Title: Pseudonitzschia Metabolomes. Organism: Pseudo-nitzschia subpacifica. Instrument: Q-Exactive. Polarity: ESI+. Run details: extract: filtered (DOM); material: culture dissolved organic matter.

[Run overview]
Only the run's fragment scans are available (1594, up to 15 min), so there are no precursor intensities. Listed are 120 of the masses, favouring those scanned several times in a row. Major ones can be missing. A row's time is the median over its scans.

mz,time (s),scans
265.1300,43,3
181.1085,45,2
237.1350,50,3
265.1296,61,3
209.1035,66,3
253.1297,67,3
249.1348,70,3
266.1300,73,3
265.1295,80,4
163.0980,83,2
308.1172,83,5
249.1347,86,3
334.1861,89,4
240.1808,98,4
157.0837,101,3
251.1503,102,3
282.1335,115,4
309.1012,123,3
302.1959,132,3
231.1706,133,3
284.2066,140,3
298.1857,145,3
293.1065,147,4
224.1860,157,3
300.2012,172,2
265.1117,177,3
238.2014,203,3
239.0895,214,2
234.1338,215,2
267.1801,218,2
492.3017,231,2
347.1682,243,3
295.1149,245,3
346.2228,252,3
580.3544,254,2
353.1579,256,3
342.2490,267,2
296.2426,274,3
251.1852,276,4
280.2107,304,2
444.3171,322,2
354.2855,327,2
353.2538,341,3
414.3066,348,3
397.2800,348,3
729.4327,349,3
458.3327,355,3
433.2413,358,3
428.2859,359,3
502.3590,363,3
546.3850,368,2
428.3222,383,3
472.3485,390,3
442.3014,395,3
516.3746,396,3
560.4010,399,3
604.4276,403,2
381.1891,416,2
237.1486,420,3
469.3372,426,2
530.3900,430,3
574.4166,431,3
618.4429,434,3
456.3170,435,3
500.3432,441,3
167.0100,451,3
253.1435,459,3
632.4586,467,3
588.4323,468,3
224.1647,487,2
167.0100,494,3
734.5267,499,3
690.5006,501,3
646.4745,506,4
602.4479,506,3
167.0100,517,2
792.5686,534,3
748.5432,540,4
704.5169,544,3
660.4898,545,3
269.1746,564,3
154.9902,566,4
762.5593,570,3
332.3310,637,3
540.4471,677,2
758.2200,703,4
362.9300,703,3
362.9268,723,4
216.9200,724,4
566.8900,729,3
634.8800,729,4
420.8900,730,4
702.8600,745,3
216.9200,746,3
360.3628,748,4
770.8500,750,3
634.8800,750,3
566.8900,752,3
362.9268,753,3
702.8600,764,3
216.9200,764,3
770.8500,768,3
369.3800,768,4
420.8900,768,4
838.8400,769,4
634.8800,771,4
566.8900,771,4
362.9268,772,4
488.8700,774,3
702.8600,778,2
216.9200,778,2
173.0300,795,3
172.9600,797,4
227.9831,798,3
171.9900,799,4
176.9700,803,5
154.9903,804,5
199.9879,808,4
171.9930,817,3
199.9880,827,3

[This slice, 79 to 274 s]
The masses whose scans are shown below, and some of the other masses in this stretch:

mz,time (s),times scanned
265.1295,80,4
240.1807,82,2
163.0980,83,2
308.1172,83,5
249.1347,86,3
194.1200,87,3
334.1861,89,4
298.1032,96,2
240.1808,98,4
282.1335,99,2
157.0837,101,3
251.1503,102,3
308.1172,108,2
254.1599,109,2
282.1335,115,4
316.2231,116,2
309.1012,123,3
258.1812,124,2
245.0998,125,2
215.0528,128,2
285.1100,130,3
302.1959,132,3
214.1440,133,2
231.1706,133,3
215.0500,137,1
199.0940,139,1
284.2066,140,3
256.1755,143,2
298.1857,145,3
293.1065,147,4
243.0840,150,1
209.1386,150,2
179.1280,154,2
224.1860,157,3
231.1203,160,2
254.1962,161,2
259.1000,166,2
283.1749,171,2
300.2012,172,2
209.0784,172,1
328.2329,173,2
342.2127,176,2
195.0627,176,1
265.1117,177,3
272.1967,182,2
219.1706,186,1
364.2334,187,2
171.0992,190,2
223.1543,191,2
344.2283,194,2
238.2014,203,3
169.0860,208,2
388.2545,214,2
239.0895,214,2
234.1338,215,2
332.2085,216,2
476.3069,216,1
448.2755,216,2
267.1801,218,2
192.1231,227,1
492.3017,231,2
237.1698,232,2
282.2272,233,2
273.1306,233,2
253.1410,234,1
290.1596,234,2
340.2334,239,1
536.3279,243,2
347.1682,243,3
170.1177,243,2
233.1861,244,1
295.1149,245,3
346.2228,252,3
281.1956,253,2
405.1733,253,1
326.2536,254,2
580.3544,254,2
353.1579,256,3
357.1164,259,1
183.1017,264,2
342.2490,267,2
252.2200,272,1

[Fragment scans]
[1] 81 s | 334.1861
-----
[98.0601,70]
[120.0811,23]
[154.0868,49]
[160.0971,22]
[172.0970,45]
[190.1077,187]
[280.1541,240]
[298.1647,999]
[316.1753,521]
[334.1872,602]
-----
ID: C15H28NO7+; most likely C15H27NO7 as [M+H]+. No structure assigned.
Peaks:
- m/z 98.0601 C5H8NO+
- m/z 154.0868 C8H12NO2+
- m/z 172.0970 C8H14NO3+
- m/z 190.1077 C8H16NO4+
- m/z 280.1541 C15H22NO4+ (loss of 3 H2O)
- m/z 298.1647 C15H24NO5+ (loss of 2 H2O)
- m/z 316.1753 C15H26NO6+ (loss of H2O)
- m/z 334.1872 C15H28NO7+ (precursor)

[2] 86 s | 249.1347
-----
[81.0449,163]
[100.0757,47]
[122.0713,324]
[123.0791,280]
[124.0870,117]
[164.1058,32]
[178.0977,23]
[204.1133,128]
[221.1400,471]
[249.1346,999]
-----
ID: C12H17N4O2+; most likely C12H16N4O2 as [M+H]+. No structure assigned. Class: Diazines.
Peaks:
- m/z 81.0449 C4H5N2+
- m/z 100.0757 C5H10NO+
- m/z 122.0713 C6H8N3+
- m/z 123.0791 C6H9N3+•
- m/z 124.0870 C6H10N3+
- m/z 178.0977 C9H12N3O+ (loss of C3H5NO)
- m/z 204.1133 C11H14N3O+ (loss of CH3NO)
- m/z 249.1346 C12H17N4O2+ (precursor)
Candidates for C12H16N4O2 [M+H]+, with the chance of each:
- CC(=CC=CO)N(C=O)Cc1cnc(C)nc1N (in silico), p=0.13
- none of these, p=0.87

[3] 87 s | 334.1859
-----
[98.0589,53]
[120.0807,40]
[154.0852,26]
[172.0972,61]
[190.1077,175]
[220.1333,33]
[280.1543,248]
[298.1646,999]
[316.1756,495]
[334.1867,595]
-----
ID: C15H28NO7+; most likely C15H27NO7 as [M+H]+. No structure assigned.
Peaks:
- m/z 172.0972 C8H14NO3+
- m/z 190.1077 C8H16NO4+
- m/z 280.1543 C15H22NO4+ (loss of 3 H2O)
- m/z 298.1646 C15H24NO5+ (loss of 2 H2O)
- m/z 316.1756 C15H26NO6+ (loss of H2O)
- m/z 334.1867 C15H28NO7+ (precursor)

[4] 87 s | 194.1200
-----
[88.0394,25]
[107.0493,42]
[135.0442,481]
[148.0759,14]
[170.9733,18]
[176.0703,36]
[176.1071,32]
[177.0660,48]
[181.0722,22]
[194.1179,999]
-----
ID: Composition C11H16NO2+; not identified further.
Peaks:
- m/z 88.0394 C3H6NO2+
- m/z 107.0493 C7H7O+ (loss of C4H9NO)
- m/z 135.0442 C8H7O2+ (loss of C3H9N)
- m/z 176.1071 C11H14NO+ (loss of H2O)
- m/z 194.1179 C11H16NO2+ (precursor)

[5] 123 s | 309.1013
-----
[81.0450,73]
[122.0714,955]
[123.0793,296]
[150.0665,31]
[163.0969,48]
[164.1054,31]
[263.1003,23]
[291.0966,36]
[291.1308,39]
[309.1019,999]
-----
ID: [M+H]+ of C13H16N4O3S; best candidate, uncertain: cycotiamine, CC(=C1CCOC(=O)S1)N(C=O)Cc1cnc(C)nc1N.
Peaks:
- m/z 81.0450 C4H5N2+
- m/z 122.0714 C6H8N3+
- m/z 123.0793 C6H9N3+•
- m/z 309.1019 C13H17N4O3S+ (precursor)
Candidates for C13H16N4O3S [M+H]+, with the chance of each:
- cycotiamine, CC(=C1CCOC(=O)S1)N(C=O)Cc1cnc(C)nc1N, p=0.52
- none of these, p=0.48

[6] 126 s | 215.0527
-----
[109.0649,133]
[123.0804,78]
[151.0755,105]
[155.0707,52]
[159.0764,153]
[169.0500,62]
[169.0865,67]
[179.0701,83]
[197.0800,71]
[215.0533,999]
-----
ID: Ion formula probably C7H12NaO6+. This spectrum alone may not be enough to confirm it.

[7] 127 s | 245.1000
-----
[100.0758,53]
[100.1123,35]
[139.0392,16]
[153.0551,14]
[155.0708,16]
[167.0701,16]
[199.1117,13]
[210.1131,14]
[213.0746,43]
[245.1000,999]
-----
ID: Losses from the precursor: CH4O to 213.0746. Low-mass fragments fit 100.0758 C5H10NO+. Formula: undetermined. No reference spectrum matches.

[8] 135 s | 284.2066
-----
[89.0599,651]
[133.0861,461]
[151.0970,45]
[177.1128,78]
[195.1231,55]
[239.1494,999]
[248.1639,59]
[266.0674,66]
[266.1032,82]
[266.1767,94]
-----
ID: [M+NH4]+ of C12H26O6; best candidate, uncertain: 3,6,9,12,15-Pentaoxaheptadecan-1-ol, CCOCCOCCOCCOCCOCCO.
Peaks:
- m/z 89.0599 C4H9O2+
- m/z 133.0861 C6H13O3+
- m/z 151.0970 C6H15O4+
- m/z 195.1231 C8H19O5+ (loss of C4H11NO)
- m/z 239.1494 C10H23O6+ (loss of C2H7N)
Candidates for C12H26O6 [M+NH4]+, with the chance of each:
- 3,6,9,12,15-Pentaoxaheptadecan-1-ol, CCOCCOCCOCCOCCOCCO, p=0.53
- none of these, p=0.47

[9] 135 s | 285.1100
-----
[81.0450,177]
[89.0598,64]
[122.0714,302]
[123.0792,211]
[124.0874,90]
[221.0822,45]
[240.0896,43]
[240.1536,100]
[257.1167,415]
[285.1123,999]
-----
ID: Losses from the precursor: CH3NO to 240.0896. Low-mass fragments fit 124.0874 C6H10N3+, 122.0714 C6H8N3+, 89.0598 C4H9O2+, 81.0450 C4H5N2+. Possible markers: 89.0598 (polyethylene glycol unit). Formula: undetermined. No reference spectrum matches.

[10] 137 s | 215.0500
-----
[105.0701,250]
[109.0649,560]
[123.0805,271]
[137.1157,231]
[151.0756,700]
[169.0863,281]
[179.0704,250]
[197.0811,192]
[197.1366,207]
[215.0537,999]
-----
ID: Low-mass fragments fit 123.0805 C8H11O+, 109.0649 C7H9O+. Formula: undetermined. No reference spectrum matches.

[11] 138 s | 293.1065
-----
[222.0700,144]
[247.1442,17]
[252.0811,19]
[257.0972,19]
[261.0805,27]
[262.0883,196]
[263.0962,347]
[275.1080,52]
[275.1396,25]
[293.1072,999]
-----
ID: Losses from the precursor: CH2O to 263.0962. Tentative formulas, best first: C13H17N4O2S+ 0.84. The first would be C13H16N4O2S as [M+H]+. If C13H17N4O2S+: assigned product ions: 263.0962 C12H15N4OS+, 261.0805 C12H13N4OS+, 252.0811 C11H14N3O2S+, 222.0700 C10H12N3OS+. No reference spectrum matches.

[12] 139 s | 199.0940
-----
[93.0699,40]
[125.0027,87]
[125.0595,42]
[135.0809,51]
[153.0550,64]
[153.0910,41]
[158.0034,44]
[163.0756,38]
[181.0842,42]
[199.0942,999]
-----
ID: Losses from the precursor: H2O to 181.0842. Low-mass fragments fit 153.0550 C8H9O3+. Formula: undetermined. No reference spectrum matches.

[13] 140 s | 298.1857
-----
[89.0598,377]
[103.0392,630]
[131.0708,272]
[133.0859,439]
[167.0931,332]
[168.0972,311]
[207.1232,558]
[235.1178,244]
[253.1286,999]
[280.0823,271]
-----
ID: C12H28NO7+; most likely C12H24O7 as [M+NH4]+. No structure assigned.
Peaks:
- m/z 89.0598 C4H9O2+
- m/z 103.0392 C4H7O3+
- m/z 131.0708 C6H11O3+
- m/z 133.0859 C6H13O3+
- m/z 207.1232 C9H19O5+ (loss of C3H9NO2)
- m/z 235.1178 C10H19O6+
- m/z 253.1286 C10H21O7+ (loss of C2H7N)
Candidates for C12H24O7 [M+NH4]+, with the chance of each:
- CCOC(=O)COCCOCCOCCOCCO, p=0.26
- none of these, p=0.74

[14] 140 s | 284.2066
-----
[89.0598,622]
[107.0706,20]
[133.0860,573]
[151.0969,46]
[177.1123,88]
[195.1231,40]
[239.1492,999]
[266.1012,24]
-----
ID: [M+NH4]+ of C12H26O6; best candidate, uncertain: 3,6,9,12,15-Pentaoxaheptadecan-1-ol, CCOCCOCCOCCOCCOCCO. Class: Organooxygen compounds.
Peaks:
- m/z 89.0598 C4H9O2+
- m/z 133.0860 C6H13O3+
- m/z 151.0969 C6H15O4+
- m/z 195.1231 C8H19O5+ (loss of C4H11NO)
- m/z 239.1492 C10H23O6+ (loss of C2H7N)
Candidates for C12H26O6 [M+NH4]+, with the chance of each:
- 3,6,9,12,15-Pentaoxaheptadecan-1-ol, CCOCCOCCOCCOCCOCCO, p=0.55
- none of these, p=0.45

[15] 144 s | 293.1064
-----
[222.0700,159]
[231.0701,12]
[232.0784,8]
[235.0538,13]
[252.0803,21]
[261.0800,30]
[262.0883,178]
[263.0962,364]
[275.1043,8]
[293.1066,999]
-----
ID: Losses from the precursor: CH2O to 263.0962. Tentative formulas, best first: C13H17N4O2S+ 0.69. The first would be C13H16N4O2S as [M+H]+. If C13H17N4O2S+: assigned product ions: 263.0962 C12H15N4OS+, 261.0800 C12H13N4OS+, 252.0803 C11H14N3O2S+, 222.0700 C10H12N3OS+. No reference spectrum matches.

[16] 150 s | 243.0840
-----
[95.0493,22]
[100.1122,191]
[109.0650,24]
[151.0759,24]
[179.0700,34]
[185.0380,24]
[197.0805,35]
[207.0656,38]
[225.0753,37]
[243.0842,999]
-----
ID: Ion formula probably C15H15OS+. This spectrum alone may not be enough to confirm it.

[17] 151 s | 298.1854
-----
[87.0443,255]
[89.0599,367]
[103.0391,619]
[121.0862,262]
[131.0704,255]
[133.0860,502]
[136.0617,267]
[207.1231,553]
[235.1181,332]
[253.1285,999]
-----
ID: C12H28NO7+; most likely C12H24O7 as [M+NH4]+. No structure assigned.
Peaks:
- m/z 87.0443 C4H7O2+
- m/z 89.0599 C4H9O2+
- m/z 103.0391 C4H7O3+
- m/z 121.0862 C5H13O3+
- m/z 131.0704 C6H11O3+
- m/z 133.0860 C6H13O3+
- m/z 207.1231 C9H19O5+ (loss of C3H9NO2)
- m/z 235.1181 C10H19O6+
- m/z 253.1285 C10H21O7+ (loss of C2H7N)
Candidates for C12H24O7 [M+NH4]+, with the chance of each:
- CCOC(=O)COCCOCCOCCOCCO, p=0.26
- none of these, p=0.74

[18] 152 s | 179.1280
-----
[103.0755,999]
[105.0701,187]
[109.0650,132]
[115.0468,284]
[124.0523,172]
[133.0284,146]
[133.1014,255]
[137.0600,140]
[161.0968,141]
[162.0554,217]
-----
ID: C8H19O4+; most likely C8H18O4 as [M+H]+. No structure assigned.

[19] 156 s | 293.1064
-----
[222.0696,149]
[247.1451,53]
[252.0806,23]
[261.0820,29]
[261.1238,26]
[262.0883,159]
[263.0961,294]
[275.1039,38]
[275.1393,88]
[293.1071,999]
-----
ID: Losses from the precursor: CH2O to 263.0961. Tentative formulas, best first: C13H17N4O2S+ 0.15. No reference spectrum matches.

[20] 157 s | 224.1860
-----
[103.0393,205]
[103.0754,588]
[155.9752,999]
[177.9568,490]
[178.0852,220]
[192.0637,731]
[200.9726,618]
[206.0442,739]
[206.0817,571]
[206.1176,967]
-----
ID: Formula: undetermined. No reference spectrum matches.

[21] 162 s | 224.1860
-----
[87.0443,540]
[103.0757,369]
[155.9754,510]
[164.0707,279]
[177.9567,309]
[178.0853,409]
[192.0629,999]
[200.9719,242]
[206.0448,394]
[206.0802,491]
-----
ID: Ion formula probably C10H26NO4+. This spectrum alone may not be enough to confirm it.

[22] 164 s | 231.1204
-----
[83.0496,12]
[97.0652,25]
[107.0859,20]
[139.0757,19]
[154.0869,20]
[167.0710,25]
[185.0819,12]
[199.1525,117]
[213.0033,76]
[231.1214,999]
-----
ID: Composition C9H20NaO5+; not identified further. This ion alone may not settle the call.

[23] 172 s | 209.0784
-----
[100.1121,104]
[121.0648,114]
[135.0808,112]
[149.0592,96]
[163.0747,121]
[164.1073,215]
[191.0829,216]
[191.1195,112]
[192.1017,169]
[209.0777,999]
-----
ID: Ion formula probably C9H14NaO4+. This spectrum alone may not be enough to confirm it.

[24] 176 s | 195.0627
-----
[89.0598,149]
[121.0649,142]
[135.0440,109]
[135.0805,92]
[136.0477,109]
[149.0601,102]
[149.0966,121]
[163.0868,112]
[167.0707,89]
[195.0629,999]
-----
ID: Composition C8H12NaO4+; not identified further. This ion alone may not settle the call.

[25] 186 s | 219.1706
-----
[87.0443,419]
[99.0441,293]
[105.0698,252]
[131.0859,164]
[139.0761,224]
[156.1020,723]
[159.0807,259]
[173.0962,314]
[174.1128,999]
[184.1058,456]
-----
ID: Ion formula probably C10H23N2O3+. This ion alone may not settle the call.
Peaks:
- m/z 87.0443 C4H7O2+
- m/z 99.0441 C5H7O2+
- m/z 105.0698 C8H9+
- m/z 156.1020 C8H14NO2+
- m/z 174.1128 C8H16NO3+ (loss of C2H7N)

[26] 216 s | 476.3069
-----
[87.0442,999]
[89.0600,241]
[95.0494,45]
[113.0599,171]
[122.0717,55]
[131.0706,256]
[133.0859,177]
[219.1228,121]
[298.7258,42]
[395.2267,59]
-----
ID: [M+NH4]+ of C20H42O11; a weak lead is decaethylene glycol, OCCOCCOCCOCCOCCOCCOCCOCCOCCOCCO or something close to it. Class: Organooxygen compounds.
Peaks:
- m/z 87.0442 C4H7O2+
- m/z 89.0600 C4H9O2+
- m/z 95.0494 C6H7O+
- m/z 113.0599 C6H9O2+
- m/z 131.0706 C6H11O3+
- m/z 133.0859 C6H13O3+
- m/z 219.1228 C10H19O5+
- m/z 395.2267 C18H35O9+
Candidates for C20H42O11 [M+NH4]+, with the chance of each:
- decaethylene glycol, OCCOCCOCCOCCOCCOCCOCCOCCOCCOCCO, p=0.36
- COC(COCCOCCOCCOCCOCCOCCOCCOCCO)OC, p=0.03
- none of these, p=0.61

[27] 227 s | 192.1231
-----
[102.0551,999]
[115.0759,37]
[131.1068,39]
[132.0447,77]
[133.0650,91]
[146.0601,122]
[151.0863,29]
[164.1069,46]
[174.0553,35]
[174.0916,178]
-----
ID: Ion formula probably C8H18NO4+.
Peaks:
- m/z 102.0551 C4H8NO2+ (loss of C4H10O2)

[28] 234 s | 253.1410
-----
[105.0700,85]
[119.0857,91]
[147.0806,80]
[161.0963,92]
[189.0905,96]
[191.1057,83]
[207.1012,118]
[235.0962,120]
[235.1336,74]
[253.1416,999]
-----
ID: Ion formula probably C12H22NaO4+. This spectrum alone may not be enough to confirm it.
Peaks:
- m/z 105.0700 C8H9+
- m/z 119.0857 C9H11+
- m/z 147.0806 C10H11O+
- m/z 161.0963 C11H13O+
- m/z 253.1416 C12H22NaO4+ (precursor)

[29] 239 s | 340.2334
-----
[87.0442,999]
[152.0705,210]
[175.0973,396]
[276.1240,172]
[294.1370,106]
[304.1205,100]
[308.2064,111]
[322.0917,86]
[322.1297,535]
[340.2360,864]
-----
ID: Losses from the precursor: CH4O to 308.2064. Low-mass fragments fit 87.0442 C4H7O2+. Formula: undetermined. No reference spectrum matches.

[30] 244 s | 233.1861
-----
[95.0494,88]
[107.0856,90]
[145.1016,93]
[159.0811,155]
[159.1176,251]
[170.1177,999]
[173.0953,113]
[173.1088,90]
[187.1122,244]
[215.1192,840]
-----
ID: Ion formula probably C11H25N2O3+. This ion alone may not settle the call.

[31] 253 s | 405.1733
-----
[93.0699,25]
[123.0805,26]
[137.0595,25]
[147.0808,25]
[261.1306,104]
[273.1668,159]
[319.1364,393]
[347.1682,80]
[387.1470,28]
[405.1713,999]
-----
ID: Low-mass fragments fit 123.0805 C8H11O+, 93.0699 C7H9+. Tentative formulas, best first: C16H30NaO10+ 0.31; C22H29O5S+ 0.16. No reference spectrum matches.

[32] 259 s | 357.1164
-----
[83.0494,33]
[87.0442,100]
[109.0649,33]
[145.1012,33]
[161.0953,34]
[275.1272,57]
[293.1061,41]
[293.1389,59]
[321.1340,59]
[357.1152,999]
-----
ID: Low-mass fragments fit 145.1012 C11H13+, 109.0649 C7H9O+, 87.0442 C4H7O2+, 83.0494 C5H7O+. Formula: undetermined. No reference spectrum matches.

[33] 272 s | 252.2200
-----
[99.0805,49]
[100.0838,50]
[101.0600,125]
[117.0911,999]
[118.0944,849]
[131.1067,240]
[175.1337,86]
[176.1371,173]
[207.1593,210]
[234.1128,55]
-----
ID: Formula: undetermined. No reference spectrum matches.

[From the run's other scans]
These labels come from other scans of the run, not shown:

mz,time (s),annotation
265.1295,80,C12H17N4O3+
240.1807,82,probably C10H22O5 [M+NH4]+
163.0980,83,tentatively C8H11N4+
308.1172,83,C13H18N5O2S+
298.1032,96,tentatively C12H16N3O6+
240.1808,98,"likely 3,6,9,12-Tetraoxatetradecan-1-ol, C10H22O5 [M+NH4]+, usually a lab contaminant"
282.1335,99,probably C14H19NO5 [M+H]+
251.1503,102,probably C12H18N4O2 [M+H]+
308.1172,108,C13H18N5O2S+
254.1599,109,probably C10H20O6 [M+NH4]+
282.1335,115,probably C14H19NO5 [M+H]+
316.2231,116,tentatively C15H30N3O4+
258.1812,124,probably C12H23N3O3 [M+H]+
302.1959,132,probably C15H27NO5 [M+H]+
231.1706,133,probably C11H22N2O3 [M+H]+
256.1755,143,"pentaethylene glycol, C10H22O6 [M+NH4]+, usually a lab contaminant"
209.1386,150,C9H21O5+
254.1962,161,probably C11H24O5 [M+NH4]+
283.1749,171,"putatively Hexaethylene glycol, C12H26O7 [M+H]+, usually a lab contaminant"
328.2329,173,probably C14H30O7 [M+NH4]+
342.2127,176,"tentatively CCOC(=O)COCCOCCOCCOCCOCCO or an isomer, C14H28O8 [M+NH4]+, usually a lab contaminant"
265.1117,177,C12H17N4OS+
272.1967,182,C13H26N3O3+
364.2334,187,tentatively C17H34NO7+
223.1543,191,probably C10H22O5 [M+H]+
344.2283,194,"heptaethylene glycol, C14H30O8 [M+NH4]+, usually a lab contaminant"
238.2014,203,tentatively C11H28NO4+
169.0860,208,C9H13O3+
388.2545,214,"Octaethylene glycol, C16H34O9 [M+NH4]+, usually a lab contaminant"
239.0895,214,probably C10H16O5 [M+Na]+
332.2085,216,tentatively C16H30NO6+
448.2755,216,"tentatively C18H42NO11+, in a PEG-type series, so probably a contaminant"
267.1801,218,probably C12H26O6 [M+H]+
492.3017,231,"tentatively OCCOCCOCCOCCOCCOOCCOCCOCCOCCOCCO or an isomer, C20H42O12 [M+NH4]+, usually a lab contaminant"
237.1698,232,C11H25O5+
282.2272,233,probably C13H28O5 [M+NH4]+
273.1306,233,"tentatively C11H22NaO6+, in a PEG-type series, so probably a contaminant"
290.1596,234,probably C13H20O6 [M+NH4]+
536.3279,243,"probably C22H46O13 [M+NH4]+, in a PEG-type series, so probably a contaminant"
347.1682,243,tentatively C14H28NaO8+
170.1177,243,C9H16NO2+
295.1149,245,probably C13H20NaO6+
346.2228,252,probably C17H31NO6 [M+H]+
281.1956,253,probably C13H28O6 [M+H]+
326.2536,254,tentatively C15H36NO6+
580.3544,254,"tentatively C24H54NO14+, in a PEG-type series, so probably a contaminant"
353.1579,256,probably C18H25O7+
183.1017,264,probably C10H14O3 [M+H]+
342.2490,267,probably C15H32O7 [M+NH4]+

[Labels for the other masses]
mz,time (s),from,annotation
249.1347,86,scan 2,probably C12H16N4O2 [M+H]+
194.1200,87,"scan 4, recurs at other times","C11H16NO2+ (perhaps background, or a peak's tail)"
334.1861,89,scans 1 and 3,probably C15H27NO7 [M+H]+
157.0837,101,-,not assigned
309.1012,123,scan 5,"tentatively cycotiamine, C13H16N4O3S [M+H]+"
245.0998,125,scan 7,not assigned
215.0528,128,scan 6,tentatively C7H12NaO6+
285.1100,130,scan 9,not assigned
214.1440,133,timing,probably [M+H-NH3]+ of the molecule that gives 231.1706 (C11H22N2O3)
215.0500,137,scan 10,not assigned
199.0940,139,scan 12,not assigned
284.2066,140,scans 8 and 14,"tentatively 3,6,9,12,15-Pentaoxaheptadecan-1-ol, C12H26O6 [M+NH4]+, usually a lab contaminant"
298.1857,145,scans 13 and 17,probably C12H24O7 [M+NH4]+
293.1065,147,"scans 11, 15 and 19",not assigned
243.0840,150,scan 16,tentatively C15H15OS+
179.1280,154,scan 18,probably C8H18O4 [M+H]+
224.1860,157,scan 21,tentatively C10H26NO4+
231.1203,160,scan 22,probably C9H20NaO5+
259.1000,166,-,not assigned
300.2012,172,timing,"probably [M+NH4]+ of the molecule that gives 283.1749 (putatively Hexaethylene glycol), usually a lab contaminant"
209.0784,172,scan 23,tentatively C9H14NaO4+
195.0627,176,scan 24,probably C8H12NaO4+
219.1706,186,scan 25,tentatively C10H23N2O3+
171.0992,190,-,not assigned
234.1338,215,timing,probably [M+NH4]+ of the molecule that gives 239.0895 (C10H16O5)
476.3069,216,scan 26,"tentatively decaethylene glycol or an isomer, C20H42O11 [M+NH4]+, usually a lab contaminant"
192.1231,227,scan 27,tentatively C8H18NO4+
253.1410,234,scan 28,tentatively C12H22NaO4+
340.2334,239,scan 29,not assigned
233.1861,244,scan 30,tentatively C11H25N2O3+
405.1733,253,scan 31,not assigned
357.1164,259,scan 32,not assigned
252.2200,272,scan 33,not assigned

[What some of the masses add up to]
- At 133 s, 2 masses probably come from one molecule, C11H22N2O3: 231.1706 [M+H]+ and 214.1440 [M+H-NH3]+.
- At 171 s, 2 masses probably come from one molecule, putatively Hexaethylene glycol (C12H26O7), usually a lab contaminant: 283.1749 [M+H]+ and 300.2012 [M+NH4]+.
- At 214 s, 2 masses probably come from one molecule, C10H16O5: 239.0895 [M+Na]+ and 234.1338 [M+NH4]+.